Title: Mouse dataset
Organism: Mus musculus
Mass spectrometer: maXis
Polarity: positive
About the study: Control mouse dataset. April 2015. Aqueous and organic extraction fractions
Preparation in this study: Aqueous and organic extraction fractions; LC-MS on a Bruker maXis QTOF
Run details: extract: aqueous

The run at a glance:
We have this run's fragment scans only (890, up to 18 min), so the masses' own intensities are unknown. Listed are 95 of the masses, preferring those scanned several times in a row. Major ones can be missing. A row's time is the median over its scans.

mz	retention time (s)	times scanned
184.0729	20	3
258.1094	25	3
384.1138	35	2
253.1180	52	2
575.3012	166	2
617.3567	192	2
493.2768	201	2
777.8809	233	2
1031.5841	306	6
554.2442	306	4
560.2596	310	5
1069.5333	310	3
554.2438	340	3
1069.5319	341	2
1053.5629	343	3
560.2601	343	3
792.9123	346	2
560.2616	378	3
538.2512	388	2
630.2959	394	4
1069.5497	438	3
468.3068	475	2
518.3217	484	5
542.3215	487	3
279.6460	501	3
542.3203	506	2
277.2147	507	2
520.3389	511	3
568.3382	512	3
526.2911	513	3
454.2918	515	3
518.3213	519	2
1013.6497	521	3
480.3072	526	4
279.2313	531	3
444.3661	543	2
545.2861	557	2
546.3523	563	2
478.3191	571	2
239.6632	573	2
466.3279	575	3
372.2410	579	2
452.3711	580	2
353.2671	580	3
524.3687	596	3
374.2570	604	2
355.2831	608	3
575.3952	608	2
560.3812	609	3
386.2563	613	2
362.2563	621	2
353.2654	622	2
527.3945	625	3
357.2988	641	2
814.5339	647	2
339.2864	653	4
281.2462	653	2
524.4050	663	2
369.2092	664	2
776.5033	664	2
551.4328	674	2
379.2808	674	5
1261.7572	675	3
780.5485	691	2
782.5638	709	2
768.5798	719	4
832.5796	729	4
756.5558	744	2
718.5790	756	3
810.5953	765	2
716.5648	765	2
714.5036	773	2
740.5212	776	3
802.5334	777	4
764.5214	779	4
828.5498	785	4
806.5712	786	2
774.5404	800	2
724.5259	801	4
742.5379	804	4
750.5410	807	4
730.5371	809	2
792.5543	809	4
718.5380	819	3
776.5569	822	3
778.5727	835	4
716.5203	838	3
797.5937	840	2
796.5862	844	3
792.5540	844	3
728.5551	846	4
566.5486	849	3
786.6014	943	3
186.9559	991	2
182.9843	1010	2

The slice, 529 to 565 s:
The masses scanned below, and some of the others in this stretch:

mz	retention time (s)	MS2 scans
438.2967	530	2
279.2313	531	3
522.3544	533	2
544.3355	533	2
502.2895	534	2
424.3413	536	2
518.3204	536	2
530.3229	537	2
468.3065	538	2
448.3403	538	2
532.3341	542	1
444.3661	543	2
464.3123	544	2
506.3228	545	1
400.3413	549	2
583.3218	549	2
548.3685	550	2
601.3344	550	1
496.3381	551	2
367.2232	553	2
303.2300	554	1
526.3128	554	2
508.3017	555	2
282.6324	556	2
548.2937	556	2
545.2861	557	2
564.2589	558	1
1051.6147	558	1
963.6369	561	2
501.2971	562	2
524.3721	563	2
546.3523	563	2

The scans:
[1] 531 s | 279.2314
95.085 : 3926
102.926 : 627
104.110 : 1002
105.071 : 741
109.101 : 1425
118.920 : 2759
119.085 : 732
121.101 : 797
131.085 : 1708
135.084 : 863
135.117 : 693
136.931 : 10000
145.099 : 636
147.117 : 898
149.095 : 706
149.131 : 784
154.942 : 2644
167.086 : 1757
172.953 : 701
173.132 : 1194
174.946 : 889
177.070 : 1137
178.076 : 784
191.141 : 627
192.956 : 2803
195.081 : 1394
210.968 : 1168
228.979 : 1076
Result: Ion formula C18H31O2+; adduct and structure open. Some main peaks are unassigned, so the spectrum may be mixed.

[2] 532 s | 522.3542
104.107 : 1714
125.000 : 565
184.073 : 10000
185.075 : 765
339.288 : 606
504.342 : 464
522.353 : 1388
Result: Fragments are those of a lysophosphatidylcholine. Mass fits LPC 18:1, C26H52NO7P, as [M+H]+.
Assigned peaks: 104.107 C5H14NO+; 125.000 C2H6O4P+; 339.288 C21H39O3+; 504.342 C26H51NO6P+ loss of H2O; 522.353 C26H53NO7P+ (precursor)

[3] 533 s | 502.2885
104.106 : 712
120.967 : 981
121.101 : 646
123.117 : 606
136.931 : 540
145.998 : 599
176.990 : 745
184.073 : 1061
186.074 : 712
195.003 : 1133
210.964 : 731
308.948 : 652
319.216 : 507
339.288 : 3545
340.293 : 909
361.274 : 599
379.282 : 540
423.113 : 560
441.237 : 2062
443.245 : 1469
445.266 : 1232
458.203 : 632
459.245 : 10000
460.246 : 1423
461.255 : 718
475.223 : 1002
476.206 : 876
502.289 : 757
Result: Ion formula C23H46NNaO7P+; adduct and structure open. Likely class: Glycerophospholipids.
Assigned peaks: 104.106 C5H14NO+; 120.967 C2H2O4P+; 121.101 C9H13+; 123.117 C9H15+; 379.282 C21H40NaO4+; 441.237 C21H39NaO6P+ loss of C2H7NO; 459.245 C21H41NaO7P+ loss of C2H5N; 460.246 C20H40NNaO7P+ loss of C3H6; 502.289 C23H46NNaO7P+ (precursor)

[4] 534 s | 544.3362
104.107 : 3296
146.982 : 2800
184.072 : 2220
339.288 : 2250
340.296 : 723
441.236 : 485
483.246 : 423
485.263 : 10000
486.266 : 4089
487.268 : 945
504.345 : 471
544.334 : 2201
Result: Elutes with scan 2, and the two masses fit one molecule, C26H52NO7P, as [M+H]+ there and [M+Na]+ here. So this ion is probably C26H52NNaO7P+.
Assigned peaks: 104.107 C5H14NO+; 441.236 C21H39NaO6P+; 485.263 C23H43NaO7P+ loss of C3H9N; 544.334 C26H52NNaO7P+ (precursor)

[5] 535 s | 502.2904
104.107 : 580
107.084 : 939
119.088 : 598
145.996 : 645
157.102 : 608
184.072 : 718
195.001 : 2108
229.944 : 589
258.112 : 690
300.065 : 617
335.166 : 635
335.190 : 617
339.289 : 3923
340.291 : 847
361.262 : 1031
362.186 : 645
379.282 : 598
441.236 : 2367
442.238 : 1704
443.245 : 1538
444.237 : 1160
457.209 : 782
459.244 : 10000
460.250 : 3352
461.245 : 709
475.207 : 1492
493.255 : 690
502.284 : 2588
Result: Tentatively the lipid LPE 18:1 (C23H46NO7P, [M+Na]+).
Assigned peaks: 104.107 C5H14NO+; 145.996 C2H6NNaO3P+; 195.001 C3H9NaO6P+; 379.282 C21H40NaO4+; 441.236 C21H39NaO6P+ loss of C2H7NO; 459.244 C21H41NaO7P+ loss of C2H5N; 502.284 C23H46NNaO7P+ (precursor)

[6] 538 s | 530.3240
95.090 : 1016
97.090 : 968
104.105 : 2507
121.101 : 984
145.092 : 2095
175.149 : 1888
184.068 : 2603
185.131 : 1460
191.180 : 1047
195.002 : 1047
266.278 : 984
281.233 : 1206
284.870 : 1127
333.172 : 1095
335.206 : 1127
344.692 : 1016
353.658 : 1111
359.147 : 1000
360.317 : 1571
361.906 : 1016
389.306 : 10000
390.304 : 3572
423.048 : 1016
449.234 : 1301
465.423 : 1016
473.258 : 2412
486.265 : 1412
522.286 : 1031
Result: Ion formula probably C27H49NO7P+.

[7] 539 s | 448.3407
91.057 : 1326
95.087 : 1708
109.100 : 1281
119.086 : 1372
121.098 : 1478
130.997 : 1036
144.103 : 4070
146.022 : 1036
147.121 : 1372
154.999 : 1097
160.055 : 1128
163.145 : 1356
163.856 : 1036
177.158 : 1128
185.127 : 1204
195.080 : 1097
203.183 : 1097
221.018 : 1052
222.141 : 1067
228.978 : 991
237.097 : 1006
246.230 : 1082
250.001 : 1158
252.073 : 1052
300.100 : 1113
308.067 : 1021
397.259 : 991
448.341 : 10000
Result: Ion formula probably C27H46NO4+. Some main peaks are unassigned, so the spectrum may be mixed.

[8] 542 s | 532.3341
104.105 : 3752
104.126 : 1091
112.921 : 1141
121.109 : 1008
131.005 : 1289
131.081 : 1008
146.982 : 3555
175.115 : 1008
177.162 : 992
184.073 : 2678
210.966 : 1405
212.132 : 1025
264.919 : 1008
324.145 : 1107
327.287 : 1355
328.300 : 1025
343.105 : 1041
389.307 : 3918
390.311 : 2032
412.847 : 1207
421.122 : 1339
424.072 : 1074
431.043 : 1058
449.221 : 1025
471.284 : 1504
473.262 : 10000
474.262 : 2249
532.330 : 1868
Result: Ion formula probably C25H52NNaO7P+.
Candidates for C25H52NO7P [M+Na]+, with the chance of each: 1-hexadecyl-2-formyl-glycero-3-phosphocholine, CCCCCCCCCCCCCCCCOCC(COP(=O)([O-])OCC[N+](C)(C)C)OC=O (0.06); 1-hexadecanoyl-2-methyl-glycero-3-phosphocholine, CCCCCCCCCCCCCCCC(=O)OCC(COP(=O)([O-])OCC[N+](C)(C)C)OC (0.04); none of these (0.90)
Assigned peaks: 104.105 C5H14NO+; 146.982 C2H5NaO4P+; 327.287 C20H39O3+; 328.300 C23H38N+; 390.311 C21H45NO3P+; 471.284 C23H45NaO6P+ loss of C2H7NO; 473.262 C22H43NaO7P+ loss of C3H9N; 532.330 C25H52NNaO7P+ (precursor)

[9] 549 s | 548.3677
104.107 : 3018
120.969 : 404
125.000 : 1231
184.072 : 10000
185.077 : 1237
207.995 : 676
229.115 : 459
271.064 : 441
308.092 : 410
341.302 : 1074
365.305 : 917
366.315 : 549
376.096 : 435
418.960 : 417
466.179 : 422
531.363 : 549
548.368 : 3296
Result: Level 3: LPC 20:2 | C28H54NO7P | [M+H]+.
Assigned peaks: 104.107 C5H14NO+; 120.969 C2H2O4P+; 125.000 C2H6O4P+; 341.302 C21H41O3+; 365.305 C23H41O3+; 548.368 C28H55NO7P+ (precursor)

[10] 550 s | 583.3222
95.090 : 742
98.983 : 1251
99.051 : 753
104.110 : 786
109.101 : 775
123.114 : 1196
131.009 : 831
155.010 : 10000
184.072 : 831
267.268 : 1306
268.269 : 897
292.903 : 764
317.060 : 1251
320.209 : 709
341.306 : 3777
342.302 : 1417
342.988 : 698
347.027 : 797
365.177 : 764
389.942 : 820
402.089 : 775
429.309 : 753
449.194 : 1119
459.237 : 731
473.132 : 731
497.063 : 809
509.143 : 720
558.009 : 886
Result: Likely the lipid LPI 18:0 (C27H53O12P, [M+H-H2O]+). A better scan would help confirm this.
Assigned peaks: 98.983 H4O4P+; 109.101 C8H13+; 131.009 CH8O5P+; 267.268 C18H35O+; 341.306 C21H41O3+; 429.309 C24H46O4P+; 459.237 C19H40O10P+

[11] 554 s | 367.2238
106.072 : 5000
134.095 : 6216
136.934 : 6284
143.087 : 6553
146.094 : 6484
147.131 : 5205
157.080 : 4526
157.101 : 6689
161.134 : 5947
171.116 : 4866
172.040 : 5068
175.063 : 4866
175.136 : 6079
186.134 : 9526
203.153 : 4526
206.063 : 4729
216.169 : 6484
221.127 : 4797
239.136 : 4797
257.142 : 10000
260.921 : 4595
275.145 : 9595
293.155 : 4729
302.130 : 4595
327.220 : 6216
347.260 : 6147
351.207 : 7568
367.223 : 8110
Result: Ion formula probably C24H31O3+. A better scan would help confirm this. Some main peaks are unassigned, so the spectrum may be mixed.

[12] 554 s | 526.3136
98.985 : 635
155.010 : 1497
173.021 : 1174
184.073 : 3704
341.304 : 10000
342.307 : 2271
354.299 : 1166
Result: Tentatively the lipid LPS 18:0 (C24H48NO9P, [M+H]+).
Assigned peaks: 98.985 H4O4P+; 155.010 C3H8O5P+; 173.021 C3H10O6P+; 341.304 C21H41O3+; 354.299 C21H40NO3+

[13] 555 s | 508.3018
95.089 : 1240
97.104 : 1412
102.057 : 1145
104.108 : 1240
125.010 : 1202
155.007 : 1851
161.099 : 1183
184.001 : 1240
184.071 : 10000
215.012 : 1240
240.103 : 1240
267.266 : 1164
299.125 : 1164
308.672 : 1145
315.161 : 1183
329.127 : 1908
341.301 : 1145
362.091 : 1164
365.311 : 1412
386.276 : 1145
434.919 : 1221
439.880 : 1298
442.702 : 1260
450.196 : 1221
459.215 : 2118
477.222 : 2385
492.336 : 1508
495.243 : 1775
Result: Ion formula probably C24H47NO8P+. A better scan would help confirm this.

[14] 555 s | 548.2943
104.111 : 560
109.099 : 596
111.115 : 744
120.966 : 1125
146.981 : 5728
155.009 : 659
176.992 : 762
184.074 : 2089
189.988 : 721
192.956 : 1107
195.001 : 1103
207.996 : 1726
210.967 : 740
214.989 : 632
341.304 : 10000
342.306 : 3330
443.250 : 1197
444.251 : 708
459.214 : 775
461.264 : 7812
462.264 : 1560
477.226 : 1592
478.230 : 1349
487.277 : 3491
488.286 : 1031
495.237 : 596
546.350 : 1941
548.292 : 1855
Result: Appears at about the same time as scan 12, and together they fit one molecule, C24H48NO9P, as [M+H]+ there and [M+Na]+ here. Tentatively the lipid LPS 18:0 (C24H48NO9P, [M+Na]+).
Assigned peaks: 111.115 C8H15+; 146.981 C2H5NaO4P+; 176.992 C3H7NaO5P+; 195.001 C3H9NaO6P+; 207.996 C3H8NNaO6P+; 341.304 C21H41O3+; 487.277 C23H45NaO7P+ loss of CH3NO2; 548.292 C24H48NNaO9P+ (precursor)

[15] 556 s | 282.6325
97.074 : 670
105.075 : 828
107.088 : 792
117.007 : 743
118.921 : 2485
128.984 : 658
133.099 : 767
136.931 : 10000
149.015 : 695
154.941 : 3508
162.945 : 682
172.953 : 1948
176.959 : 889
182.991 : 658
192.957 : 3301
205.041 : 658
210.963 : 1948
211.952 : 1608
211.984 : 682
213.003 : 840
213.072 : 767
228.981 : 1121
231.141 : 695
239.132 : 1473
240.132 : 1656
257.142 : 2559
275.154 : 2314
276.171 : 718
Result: Likely inorganic or metal-containing ion. A better scan would help confirm this.

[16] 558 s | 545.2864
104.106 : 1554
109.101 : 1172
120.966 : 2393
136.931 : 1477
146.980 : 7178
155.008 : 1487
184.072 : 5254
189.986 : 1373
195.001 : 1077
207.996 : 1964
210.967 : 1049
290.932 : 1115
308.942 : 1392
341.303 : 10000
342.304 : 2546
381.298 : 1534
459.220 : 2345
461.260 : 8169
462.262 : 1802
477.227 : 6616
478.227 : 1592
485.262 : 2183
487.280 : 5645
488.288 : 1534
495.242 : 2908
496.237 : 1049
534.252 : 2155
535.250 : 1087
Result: Losses from the precursor: C2H4O2 to 485.262. Low-mass fragments fit 109.101 C8H13+, 104.106 C5H14NO+. Often a marker: 104.106 (choline); isomers are possible.

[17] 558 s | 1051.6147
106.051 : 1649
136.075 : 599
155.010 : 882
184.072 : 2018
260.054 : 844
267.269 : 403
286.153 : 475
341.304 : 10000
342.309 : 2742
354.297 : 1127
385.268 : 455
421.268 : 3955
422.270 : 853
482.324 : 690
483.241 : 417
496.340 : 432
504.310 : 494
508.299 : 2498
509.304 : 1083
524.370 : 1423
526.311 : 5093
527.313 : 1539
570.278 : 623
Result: Elutes with scan 12, and together they fit one molecule, C24H48NO9P, as [M+H]+ there and [2M+H]+ here. That would make the ion C48H97N2O18P2+.
Assigned peaks: 136.075 C8H10NO+; 155.010 C3H8O5P+; 267.269 C18H35O+; 354.297 C21H40NO3+

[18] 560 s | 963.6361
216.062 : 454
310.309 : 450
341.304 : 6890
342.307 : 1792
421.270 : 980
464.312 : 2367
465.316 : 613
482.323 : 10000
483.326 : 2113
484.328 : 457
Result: Ion formula C46H97N2O14P2+; adduct and structure open.
Assigned peaks: 310.309 C20H40NO+

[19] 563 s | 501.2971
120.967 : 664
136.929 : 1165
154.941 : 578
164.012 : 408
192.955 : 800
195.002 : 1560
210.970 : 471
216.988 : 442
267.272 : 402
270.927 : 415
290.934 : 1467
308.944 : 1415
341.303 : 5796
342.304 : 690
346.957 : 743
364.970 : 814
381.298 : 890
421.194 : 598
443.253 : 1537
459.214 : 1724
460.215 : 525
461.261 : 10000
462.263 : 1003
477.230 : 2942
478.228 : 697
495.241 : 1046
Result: Ion formula probably C24H47NaO7P+. Another ion of the same compound would help confirm this.
Assigned peaks: 120.967 C2H2O4P+; 195.002 C3H9NaO6P+; 341.303 C21H41O3+

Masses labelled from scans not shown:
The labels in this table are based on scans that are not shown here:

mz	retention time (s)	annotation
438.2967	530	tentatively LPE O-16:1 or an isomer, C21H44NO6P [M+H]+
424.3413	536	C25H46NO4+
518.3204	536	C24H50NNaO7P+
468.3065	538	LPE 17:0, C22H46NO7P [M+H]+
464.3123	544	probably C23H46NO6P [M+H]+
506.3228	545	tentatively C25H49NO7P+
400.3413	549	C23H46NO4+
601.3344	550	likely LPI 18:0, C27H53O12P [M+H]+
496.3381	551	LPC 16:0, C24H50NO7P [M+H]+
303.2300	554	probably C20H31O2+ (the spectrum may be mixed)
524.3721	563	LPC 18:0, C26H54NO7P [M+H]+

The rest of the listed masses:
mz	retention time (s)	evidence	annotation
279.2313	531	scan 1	probably C18H31O2+ (the spectrum may be mixed)
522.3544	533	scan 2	LPC 18:1, C26H52NO7P [M+H]+
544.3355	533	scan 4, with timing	probably [M+Na]+ of the molecule that gives 522.3544 (LPC 18:1)
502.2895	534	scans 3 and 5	tentatively LPE 18:1, C23H46NO7P [M+Na]+
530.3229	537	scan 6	tentatively C27H49NO7P+
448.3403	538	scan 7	tentatively C27H46NO4+ (the spectrum may be mixed)
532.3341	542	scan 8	tentatively C25H52NNaO7P+
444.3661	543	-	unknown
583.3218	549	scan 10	likely LPI 18:0, C27H53O12P [M+H-H2O]+
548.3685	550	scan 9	LPC 20:2, C28H54NO7P [M+H]+
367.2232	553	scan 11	tentatively C24H31O3+ (the spectrum may be mixed)
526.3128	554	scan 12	tentatively LPS 18:0, C24H48NO9P [M+H]+
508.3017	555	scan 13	tentatively C24H47NO8P+
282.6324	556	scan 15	probably an inorganic or metal-containing ion
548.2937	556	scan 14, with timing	probably [M+Na]+ of the molecule that gives 526.3128 (tentatively LPS 18:0)
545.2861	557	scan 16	unknown
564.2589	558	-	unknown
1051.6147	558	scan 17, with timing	probably [2M+H]+ of the molecule that gives 526.3128 (tentatively LPS 18:0)
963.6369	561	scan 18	C46H97N2O14P2+
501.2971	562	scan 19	tentatively C24H47NaO7P+
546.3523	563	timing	probably [M+Na]+ of the molecule that gives 524.3721 (LPC 18:0)

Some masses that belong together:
- At 533 s, 2 masses probably come from one molecule, LPC 18:1 (C26H52NO7P): 522.3544 [M+H]+ and 544.3355 [M+Na]+.
- At 554 s, 3 masses probably come from one molecule, tentatively LPS 18:0 (C24H48NO9P): 526.3128 [M+H]+, 548.2937 [M+Na]+ and 1051.6147 [2M+H]+.
- At 563 s, 2 masses probably come from one molecule, LPC 18:0 (C26H54NO7P): 524.3721 [M+H]+ and 546.3523 [M+Na]+.